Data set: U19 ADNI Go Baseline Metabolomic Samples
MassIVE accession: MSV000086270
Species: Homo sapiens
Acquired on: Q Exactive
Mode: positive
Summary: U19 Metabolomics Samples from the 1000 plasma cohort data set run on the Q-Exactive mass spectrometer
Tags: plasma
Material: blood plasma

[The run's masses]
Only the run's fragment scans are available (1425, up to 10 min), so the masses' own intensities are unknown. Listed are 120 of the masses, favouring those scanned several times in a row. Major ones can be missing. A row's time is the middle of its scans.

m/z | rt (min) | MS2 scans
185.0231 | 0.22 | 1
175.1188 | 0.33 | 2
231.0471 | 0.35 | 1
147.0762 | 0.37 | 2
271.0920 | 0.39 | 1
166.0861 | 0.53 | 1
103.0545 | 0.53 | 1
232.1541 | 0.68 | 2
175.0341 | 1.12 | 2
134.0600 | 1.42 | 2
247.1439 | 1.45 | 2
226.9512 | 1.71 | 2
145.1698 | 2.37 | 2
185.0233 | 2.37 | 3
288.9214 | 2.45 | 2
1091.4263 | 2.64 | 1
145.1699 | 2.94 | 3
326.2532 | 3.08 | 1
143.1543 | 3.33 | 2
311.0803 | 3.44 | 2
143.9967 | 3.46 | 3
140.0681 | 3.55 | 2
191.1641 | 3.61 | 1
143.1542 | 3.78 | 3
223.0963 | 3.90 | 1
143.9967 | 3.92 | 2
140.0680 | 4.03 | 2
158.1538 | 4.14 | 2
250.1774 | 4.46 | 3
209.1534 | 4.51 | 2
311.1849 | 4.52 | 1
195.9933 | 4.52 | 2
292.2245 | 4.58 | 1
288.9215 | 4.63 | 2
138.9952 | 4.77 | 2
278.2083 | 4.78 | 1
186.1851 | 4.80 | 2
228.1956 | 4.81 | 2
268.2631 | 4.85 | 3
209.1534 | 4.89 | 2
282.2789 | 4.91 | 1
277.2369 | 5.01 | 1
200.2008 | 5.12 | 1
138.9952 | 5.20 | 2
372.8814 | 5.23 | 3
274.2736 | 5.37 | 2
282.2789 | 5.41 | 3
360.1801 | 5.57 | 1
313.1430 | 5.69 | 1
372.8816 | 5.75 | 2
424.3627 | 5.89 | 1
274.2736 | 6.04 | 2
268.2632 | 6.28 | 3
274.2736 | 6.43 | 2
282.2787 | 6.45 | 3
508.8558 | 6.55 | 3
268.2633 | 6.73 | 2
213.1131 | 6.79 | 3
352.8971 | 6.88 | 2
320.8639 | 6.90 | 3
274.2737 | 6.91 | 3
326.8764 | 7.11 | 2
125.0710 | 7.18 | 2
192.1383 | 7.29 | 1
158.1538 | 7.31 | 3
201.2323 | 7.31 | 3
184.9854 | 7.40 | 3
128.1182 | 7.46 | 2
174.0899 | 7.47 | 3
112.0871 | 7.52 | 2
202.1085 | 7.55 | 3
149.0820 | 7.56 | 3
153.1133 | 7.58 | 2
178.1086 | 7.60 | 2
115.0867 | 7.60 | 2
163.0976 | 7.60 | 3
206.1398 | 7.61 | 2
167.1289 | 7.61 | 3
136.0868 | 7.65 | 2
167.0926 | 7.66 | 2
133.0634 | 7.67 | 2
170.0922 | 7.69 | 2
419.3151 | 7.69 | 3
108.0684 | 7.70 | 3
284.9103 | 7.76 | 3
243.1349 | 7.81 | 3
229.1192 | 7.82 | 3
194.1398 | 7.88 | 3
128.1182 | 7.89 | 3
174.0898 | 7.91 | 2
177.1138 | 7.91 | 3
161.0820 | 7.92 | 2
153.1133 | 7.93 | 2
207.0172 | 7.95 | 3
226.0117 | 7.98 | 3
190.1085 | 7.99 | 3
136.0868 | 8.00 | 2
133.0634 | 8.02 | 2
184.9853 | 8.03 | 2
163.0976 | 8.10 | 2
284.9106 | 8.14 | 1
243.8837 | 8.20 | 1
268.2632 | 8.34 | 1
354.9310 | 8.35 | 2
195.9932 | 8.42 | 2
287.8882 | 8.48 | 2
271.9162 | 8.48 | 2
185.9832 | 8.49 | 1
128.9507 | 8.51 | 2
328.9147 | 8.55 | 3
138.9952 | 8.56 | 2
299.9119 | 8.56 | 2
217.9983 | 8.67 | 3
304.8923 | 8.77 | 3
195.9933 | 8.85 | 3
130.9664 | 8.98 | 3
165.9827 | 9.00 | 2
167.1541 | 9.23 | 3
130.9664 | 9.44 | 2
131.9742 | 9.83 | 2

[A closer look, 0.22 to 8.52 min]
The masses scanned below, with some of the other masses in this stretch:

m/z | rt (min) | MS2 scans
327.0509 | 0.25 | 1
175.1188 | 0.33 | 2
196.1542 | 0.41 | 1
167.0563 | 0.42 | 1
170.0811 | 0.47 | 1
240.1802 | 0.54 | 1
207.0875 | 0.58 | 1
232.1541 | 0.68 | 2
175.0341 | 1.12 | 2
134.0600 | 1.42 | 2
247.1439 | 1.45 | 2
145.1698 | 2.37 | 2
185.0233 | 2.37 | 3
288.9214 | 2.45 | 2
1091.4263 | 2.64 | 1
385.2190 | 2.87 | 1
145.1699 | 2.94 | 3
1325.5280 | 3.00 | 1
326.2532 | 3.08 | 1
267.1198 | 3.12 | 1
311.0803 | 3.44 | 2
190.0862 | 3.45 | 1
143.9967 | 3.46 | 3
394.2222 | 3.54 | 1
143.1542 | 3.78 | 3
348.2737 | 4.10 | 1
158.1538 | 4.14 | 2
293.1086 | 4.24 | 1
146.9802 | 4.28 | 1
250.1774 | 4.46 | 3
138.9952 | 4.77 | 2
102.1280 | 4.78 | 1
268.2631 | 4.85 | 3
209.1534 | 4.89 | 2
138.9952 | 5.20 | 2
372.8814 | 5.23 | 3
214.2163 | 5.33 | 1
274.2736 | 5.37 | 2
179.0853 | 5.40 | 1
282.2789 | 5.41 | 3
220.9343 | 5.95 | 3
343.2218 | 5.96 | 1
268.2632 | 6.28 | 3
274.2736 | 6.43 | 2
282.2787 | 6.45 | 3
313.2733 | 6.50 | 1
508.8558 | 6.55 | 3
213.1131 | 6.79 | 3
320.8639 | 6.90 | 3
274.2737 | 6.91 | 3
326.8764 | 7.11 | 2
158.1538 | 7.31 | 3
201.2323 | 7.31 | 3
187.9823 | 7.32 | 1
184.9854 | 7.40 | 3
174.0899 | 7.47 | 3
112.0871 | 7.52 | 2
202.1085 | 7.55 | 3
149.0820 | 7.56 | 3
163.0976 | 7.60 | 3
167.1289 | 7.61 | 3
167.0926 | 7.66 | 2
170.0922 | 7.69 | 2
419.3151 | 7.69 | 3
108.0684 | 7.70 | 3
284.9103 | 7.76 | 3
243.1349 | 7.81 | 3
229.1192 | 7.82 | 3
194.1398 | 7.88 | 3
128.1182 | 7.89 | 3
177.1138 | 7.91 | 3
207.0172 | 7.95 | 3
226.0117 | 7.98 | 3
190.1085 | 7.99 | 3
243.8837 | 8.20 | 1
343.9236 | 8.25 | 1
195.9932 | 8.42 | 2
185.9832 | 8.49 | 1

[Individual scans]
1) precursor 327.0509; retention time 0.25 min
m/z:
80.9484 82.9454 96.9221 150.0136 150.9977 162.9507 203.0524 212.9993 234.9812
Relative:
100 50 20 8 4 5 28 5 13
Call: Reads as inorganic or metal-containing ion. (p = 0.80)

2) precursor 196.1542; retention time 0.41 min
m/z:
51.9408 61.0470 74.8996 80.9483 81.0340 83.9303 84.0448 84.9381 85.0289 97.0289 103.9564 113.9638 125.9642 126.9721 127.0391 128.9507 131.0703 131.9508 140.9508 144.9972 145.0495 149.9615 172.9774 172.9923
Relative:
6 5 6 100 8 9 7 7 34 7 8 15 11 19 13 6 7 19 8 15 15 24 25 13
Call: No annotation.

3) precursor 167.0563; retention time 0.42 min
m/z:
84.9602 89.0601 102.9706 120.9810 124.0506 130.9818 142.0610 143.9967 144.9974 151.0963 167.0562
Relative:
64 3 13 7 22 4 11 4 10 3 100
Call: C6H7N4O2+; most likely C6H6N4O2 as [M+H]+. No structure assigned.

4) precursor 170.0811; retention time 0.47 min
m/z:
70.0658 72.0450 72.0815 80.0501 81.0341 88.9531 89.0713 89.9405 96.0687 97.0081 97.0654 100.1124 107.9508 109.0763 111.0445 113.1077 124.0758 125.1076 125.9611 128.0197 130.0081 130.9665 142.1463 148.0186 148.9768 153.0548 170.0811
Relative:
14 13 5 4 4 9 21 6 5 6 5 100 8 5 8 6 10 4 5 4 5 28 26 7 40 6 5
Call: Ion formula C8H12NO3+; adduct and structure open. A better scan would help confirm this. Some main peaks are unassigned, so the spectrum may be mixed.

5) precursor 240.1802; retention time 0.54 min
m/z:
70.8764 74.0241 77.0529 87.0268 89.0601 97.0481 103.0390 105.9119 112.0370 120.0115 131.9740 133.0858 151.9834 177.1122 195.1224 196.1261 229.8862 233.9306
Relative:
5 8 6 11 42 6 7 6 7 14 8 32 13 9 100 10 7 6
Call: C10H26NO5+; most likely C10H22O5 as [M+NH4]+. No structure assigned. (p = 0.91). Class: Organooxygen compounds. A better scan would help confirm this.
Peak assignments: 89.0601 C4H9O2+ | 103.0390 C4H7O3+ | 177.1122 C8H17O4+ | 195.1224 C8H19O5+ (loss of C2H7N)
Candidates for C10H22O5 [M+NH4]+, with the chance of each: 3,6,9,12-Tetraoxatetradecan-1-ol, CCOCCOCCOCCOCCO: 0.46 | something else: 0.54

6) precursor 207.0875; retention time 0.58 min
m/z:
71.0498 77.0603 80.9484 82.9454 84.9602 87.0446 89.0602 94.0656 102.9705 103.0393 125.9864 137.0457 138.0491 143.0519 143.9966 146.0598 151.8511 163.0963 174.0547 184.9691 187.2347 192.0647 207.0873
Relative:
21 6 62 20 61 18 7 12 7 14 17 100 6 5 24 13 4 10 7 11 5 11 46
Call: Ion formula C9H11N4O2+; adduct and structure open. A better scan would help confirm this.

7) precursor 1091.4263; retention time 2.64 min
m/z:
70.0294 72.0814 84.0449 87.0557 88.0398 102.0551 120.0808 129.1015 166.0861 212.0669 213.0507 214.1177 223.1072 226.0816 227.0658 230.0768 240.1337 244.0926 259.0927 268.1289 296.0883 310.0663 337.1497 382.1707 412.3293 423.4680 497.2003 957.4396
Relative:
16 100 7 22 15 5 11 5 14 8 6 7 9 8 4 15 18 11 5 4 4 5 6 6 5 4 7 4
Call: Fragments with one fitting formula: 120.0808 C8H10N+, 102.0551 C4H8NO2+, 87.0557 C3H7N2O+.

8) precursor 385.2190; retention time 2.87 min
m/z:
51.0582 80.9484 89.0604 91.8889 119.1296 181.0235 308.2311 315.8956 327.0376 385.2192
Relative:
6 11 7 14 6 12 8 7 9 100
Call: Best ion formula, uncertain: C18H34NaO7+. This ion alone may not settle the call.

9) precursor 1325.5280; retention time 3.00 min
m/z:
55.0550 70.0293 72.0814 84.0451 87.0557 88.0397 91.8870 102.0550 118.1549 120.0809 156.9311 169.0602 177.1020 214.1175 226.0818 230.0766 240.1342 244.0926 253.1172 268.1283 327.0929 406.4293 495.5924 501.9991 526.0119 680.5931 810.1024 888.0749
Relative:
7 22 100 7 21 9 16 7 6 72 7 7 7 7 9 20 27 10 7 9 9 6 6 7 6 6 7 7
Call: Fragments with one fitting formula: 120.0809 C8H10N+, 102.0550 C4H8NO2+, 88.0397 C3H6NO2+, 87.0557 C3H7N2O+.

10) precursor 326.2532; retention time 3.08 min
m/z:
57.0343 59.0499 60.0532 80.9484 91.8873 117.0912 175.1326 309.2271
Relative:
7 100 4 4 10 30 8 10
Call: [M+NH4]+ of C15H32O6; best candidate, uncertain: PPG (5), CC(O)COC(C)COC(C)COC(C)COC(C)CO. (p = 0.70). Class: Organooxygen compounds.
Peak assignments: 57.0343 C3H5O+ | 59.0499 C3H7O+ | 117.0912 C6H13O2+ | 175.1326 C9H19O3+ | 309.2271 C15H33O6+ (loss of NH3)
Candidates for C15H32O6 [M+NH4]+, with the chance of each: PPG (5), CC(O)COC(C)COC(C)COC(C)COC(C)CO: 0.70 | OCCCOCCCOCCCOCCCOCCCO: 0.09 | CC(O)COCC(C)OC(C)COCC(C)OC(C)CO: 0.03 | something else: 0.18

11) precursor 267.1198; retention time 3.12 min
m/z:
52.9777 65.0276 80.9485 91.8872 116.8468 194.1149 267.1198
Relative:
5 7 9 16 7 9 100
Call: Best ion formula, uncertain: C12H20NaO5+. This ion alone may not settle the call.

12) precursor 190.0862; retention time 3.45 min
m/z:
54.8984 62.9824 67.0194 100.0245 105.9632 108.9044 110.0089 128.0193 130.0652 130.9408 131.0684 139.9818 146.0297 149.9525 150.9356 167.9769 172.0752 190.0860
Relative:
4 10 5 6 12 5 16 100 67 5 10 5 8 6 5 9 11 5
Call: Ion formula C11H12NO2+; adduct and structure open. Some main peaks are unassigned, so the spectrum may be mixed.

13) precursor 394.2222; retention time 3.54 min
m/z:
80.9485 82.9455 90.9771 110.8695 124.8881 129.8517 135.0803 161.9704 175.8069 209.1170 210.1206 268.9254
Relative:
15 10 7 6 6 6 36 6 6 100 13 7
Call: Likely Bisphenol A bis(2,3-dihydroxypropyl) ether, CC(C)(c1ccc(OCC(O)CO)cc1)c1ccc(OCC(O)CO)cc1 (C21H28O6, [M+NH4]+). (p = 0.87). Class: Benzene and substituted derivatives. A better scan would help confirm this.
Peak assignments: 135.0803 C9H11O+ | 209.1170 C12H17O3+
Candidates for C21H28O6 [M+NH4]+, with the chance of each: Bisphenol A bis(2,3-dihydroxypropyl) ether, CC(C)(c1ccc(OCC(O)CO)cc1)c1ccc(OCC(O)CO)cc1: 0.87 | something else: 0.13

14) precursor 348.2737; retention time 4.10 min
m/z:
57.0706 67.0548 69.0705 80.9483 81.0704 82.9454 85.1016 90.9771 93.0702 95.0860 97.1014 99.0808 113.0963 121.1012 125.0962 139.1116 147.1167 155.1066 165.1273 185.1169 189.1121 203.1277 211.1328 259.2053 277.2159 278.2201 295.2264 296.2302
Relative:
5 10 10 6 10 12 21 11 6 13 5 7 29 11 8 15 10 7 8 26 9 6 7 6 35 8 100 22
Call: A weak lead: FA 18:1;O3, C18H34O5, [M+NH4]+. (p = 0.56).
Peak assignments: 57.0706 C4H9+ | 67.0548 C5H7+ | 69.0705 C5H9+ | 81.0704 C6H9+ | 85.1016 C6H13+ | 93.0702 C7H9+ | 95.0860 C7H11+ | 97.1014 C7H13+ | 99.0808 C6H11O+ | 113.0963 C7H13O+ | 121.1012 C9H13+ | 125.0962 C8H13O+ | 139.1116 C9H15O+ | 147.1167 C11H15+ | 155.1066 C9H15O2+ | 165.1273 C11H17O+ | 185.1169 C10H17O3+ | 189.1121 C9H17O4+ | 203.1277 C10H19O4+ | 259.2053 C18H27O+ | 277.2159 C18H29O2+ | 295.2264 C18H31O3+ (loss of 2 H2O + NH3)

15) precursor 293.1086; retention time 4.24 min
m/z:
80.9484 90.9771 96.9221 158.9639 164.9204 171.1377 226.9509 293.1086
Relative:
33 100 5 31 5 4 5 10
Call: Reads as inorganic or metal-containing ion. (p = 0.80)

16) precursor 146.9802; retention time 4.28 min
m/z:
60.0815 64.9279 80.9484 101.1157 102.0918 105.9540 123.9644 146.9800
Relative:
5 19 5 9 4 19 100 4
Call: Reads as inorganic or metal-containing ion. (p = 0.80)

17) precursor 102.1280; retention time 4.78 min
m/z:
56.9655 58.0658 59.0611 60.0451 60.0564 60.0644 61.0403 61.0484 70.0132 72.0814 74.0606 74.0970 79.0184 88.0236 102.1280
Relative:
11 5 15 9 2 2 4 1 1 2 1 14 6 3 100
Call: Best ion formula, uncertain: C6H16N+.

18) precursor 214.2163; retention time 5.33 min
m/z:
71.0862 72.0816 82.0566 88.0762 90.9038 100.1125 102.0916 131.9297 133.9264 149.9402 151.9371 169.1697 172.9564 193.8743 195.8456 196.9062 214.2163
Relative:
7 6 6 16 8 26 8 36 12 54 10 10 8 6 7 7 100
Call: C13H28NO+; most likely C13H27NO as [M+H]+. No structure assigned.

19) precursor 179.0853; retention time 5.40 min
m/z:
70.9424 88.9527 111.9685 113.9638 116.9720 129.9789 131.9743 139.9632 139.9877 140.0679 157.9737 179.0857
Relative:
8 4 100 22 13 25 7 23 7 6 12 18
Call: Reads as inorganic or metal-containing ion. (p = 0.80)

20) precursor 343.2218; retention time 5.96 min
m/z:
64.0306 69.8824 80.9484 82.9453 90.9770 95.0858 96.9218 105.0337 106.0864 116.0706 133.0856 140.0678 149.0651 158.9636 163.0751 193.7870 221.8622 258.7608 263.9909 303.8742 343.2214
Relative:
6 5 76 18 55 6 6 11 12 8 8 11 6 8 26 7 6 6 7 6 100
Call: Fragments with one fitting formula: 133.0856 C6H13O3+, 116.0706 C5H10NO2+, 106.0864 C4H12NO2+, 95.0858 C7H11+.

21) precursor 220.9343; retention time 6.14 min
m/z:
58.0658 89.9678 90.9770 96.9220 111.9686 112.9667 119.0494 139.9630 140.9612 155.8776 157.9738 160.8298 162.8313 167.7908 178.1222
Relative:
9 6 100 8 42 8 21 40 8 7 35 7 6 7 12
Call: Reads as inorganic or metal-containing ion. (p = 0.80)

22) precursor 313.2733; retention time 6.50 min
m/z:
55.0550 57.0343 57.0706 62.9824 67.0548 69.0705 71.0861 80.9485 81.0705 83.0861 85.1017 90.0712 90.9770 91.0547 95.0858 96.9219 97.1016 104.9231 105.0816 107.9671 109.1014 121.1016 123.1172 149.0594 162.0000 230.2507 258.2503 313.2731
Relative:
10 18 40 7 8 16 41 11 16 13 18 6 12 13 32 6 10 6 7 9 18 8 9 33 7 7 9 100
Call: Probably MG 16:0, C19H38O4, as [M+H-H2O]+. (p = 0.75).
Peak assignments: 55.0550 C4H7+ | 57.0343 C3H5O+ | 57.0706 C4H9+ | 67.0548 C5H7+ | 69.0705 C5H9+ | 71.0861 C5H11+ | 81.0705 C6H9+ | 83.0861 C6H11+ | 85.1017 C6H13+ | 91.0547 C7H7+ | 95.0858 C7H11+ | 97.1016 C7H13+ | 109.1014 C8H13+ | 121.1016 C9H13+ | 123.1172 C9H15+ | 313.2731 C19H37O3+ precursor

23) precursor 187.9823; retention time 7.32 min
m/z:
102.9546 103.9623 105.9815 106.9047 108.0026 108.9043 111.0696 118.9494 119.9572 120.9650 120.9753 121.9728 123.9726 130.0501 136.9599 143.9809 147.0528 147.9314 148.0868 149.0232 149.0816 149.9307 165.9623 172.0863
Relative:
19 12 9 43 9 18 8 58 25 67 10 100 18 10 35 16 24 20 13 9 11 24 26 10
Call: Reads as inorganic or metal-containing ion. (p = 0.80)

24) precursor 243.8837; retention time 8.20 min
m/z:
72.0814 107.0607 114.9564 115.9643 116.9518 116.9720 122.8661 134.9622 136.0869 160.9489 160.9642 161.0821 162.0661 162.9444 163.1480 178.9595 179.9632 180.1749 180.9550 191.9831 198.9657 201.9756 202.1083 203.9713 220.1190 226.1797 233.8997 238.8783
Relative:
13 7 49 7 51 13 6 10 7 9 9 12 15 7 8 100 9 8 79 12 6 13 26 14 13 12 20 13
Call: Reads as inorganic or metal-containing ion. (p = 0.80)

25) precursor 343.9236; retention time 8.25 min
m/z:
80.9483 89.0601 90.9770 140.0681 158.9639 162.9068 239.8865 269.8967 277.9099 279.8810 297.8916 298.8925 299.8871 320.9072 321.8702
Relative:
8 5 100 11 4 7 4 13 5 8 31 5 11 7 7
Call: Reads as inorganic or metal-containing ion. (p = 0.80)

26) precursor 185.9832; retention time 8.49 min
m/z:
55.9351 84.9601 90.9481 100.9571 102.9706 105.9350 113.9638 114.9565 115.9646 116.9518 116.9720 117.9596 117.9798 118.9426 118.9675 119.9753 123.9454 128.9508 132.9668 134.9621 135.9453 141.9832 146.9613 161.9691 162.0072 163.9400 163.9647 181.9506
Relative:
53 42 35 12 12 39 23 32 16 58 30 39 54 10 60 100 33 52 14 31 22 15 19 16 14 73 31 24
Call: Reads as inorganic or metal-containing ion. (p = 0.80)

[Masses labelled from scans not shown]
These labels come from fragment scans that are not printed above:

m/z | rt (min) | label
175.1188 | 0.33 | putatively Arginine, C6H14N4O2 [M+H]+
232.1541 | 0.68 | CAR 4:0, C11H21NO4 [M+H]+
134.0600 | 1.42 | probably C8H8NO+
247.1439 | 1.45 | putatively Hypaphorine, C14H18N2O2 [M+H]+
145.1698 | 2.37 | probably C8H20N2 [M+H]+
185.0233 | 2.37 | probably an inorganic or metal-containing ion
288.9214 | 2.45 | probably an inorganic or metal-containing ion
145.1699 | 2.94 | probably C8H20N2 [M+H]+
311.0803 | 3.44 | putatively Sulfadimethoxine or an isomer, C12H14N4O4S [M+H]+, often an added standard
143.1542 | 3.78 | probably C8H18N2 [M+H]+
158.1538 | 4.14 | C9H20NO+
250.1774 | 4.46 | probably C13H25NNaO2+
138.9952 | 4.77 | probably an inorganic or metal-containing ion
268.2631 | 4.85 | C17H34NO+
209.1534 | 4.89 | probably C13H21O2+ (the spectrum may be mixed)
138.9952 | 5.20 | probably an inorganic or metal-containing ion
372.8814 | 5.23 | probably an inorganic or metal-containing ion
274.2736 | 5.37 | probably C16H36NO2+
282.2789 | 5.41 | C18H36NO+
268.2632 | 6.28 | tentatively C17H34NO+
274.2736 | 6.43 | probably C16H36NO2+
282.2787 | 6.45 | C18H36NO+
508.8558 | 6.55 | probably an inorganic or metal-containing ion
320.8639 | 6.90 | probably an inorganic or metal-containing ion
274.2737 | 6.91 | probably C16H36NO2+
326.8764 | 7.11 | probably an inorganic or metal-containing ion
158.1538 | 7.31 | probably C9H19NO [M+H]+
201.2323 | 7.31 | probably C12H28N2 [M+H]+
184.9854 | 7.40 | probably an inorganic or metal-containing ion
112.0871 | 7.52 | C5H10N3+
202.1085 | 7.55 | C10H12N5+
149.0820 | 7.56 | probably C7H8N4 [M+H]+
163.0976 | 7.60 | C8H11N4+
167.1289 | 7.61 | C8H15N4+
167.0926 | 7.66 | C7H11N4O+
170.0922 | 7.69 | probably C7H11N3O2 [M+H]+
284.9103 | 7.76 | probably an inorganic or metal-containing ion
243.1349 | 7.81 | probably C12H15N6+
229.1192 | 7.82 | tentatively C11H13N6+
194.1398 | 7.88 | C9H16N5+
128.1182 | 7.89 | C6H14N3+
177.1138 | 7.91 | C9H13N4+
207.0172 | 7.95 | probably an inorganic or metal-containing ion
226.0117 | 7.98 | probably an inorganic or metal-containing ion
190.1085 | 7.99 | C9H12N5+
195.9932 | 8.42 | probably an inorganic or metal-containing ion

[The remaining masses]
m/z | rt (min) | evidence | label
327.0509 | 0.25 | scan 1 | probably an inorganic or metal-containing ion
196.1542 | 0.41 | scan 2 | unlabelled
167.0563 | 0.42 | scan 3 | probably C6H6N4O2 [M+H]+
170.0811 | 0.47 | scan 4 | probably C8H12NO3+ (the spectrum may be mixed)
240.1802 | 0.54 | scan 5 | probably C10H22O5 [M+NH4]+
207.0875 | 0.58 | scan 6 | probably C9H11N4O2+
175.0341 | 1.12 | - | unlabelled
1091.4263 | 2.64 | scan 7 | unlabelled
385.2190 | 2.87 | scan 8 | tentatively C18H34NaO7+
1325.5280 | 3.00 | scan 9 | unlabelled
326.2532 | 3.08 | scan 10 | tentatively PPG (5), C15H32O6 [M+NH4]+, usually a lab contaminant
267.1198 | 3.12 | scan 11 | tentatively C12H20NaO5+
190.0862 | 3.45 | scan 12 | probably C11H12NO2+ (the spectrum may be mixed)
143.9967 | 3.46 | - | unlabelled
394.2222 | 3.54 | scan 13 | likely Bisphenol A bis(2,3-dihydroxypropyl) ether, C21H28O6 [M+NH4]+, usually a lab contaminant
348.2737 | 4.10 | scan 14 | tentatively FA 18:1;O3, C18H34O5 [M+NH4]+
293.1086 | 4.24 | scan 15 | probably an inorganic or metal-containing ion
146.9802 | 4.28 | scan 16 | probably an inorganic or metal-containing ion
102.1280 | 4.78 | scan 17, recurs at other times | tentatively C6H16N+ (perhaps background, or a peak's tail)
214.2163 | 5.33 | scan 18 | probably C13H27NO [M+H]+
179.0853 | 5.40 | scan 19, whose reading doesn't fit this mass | unlabelled
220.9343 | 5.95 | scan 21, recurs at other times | probably an inorganic or metal-containing ion (perhaps background, or a peak's tail)
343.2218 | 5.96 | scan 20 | unlabelled
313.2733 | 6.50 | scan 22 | likely MG 16:0, C19H38O4 [M+H-H2O]+
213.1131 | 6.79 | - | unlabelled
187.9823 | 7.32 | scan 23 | probably an inorganic or metal-containing ion
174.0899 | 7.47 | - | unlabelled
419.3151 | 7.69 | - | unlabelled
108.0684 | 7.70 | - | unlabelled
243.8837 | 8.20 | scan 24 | probably an inorganic or metal-containing ion
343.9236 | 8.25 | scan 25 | probably an inorganic or metal-containing ion
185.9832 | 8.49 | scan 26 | probably an inorganic or metal-containing ion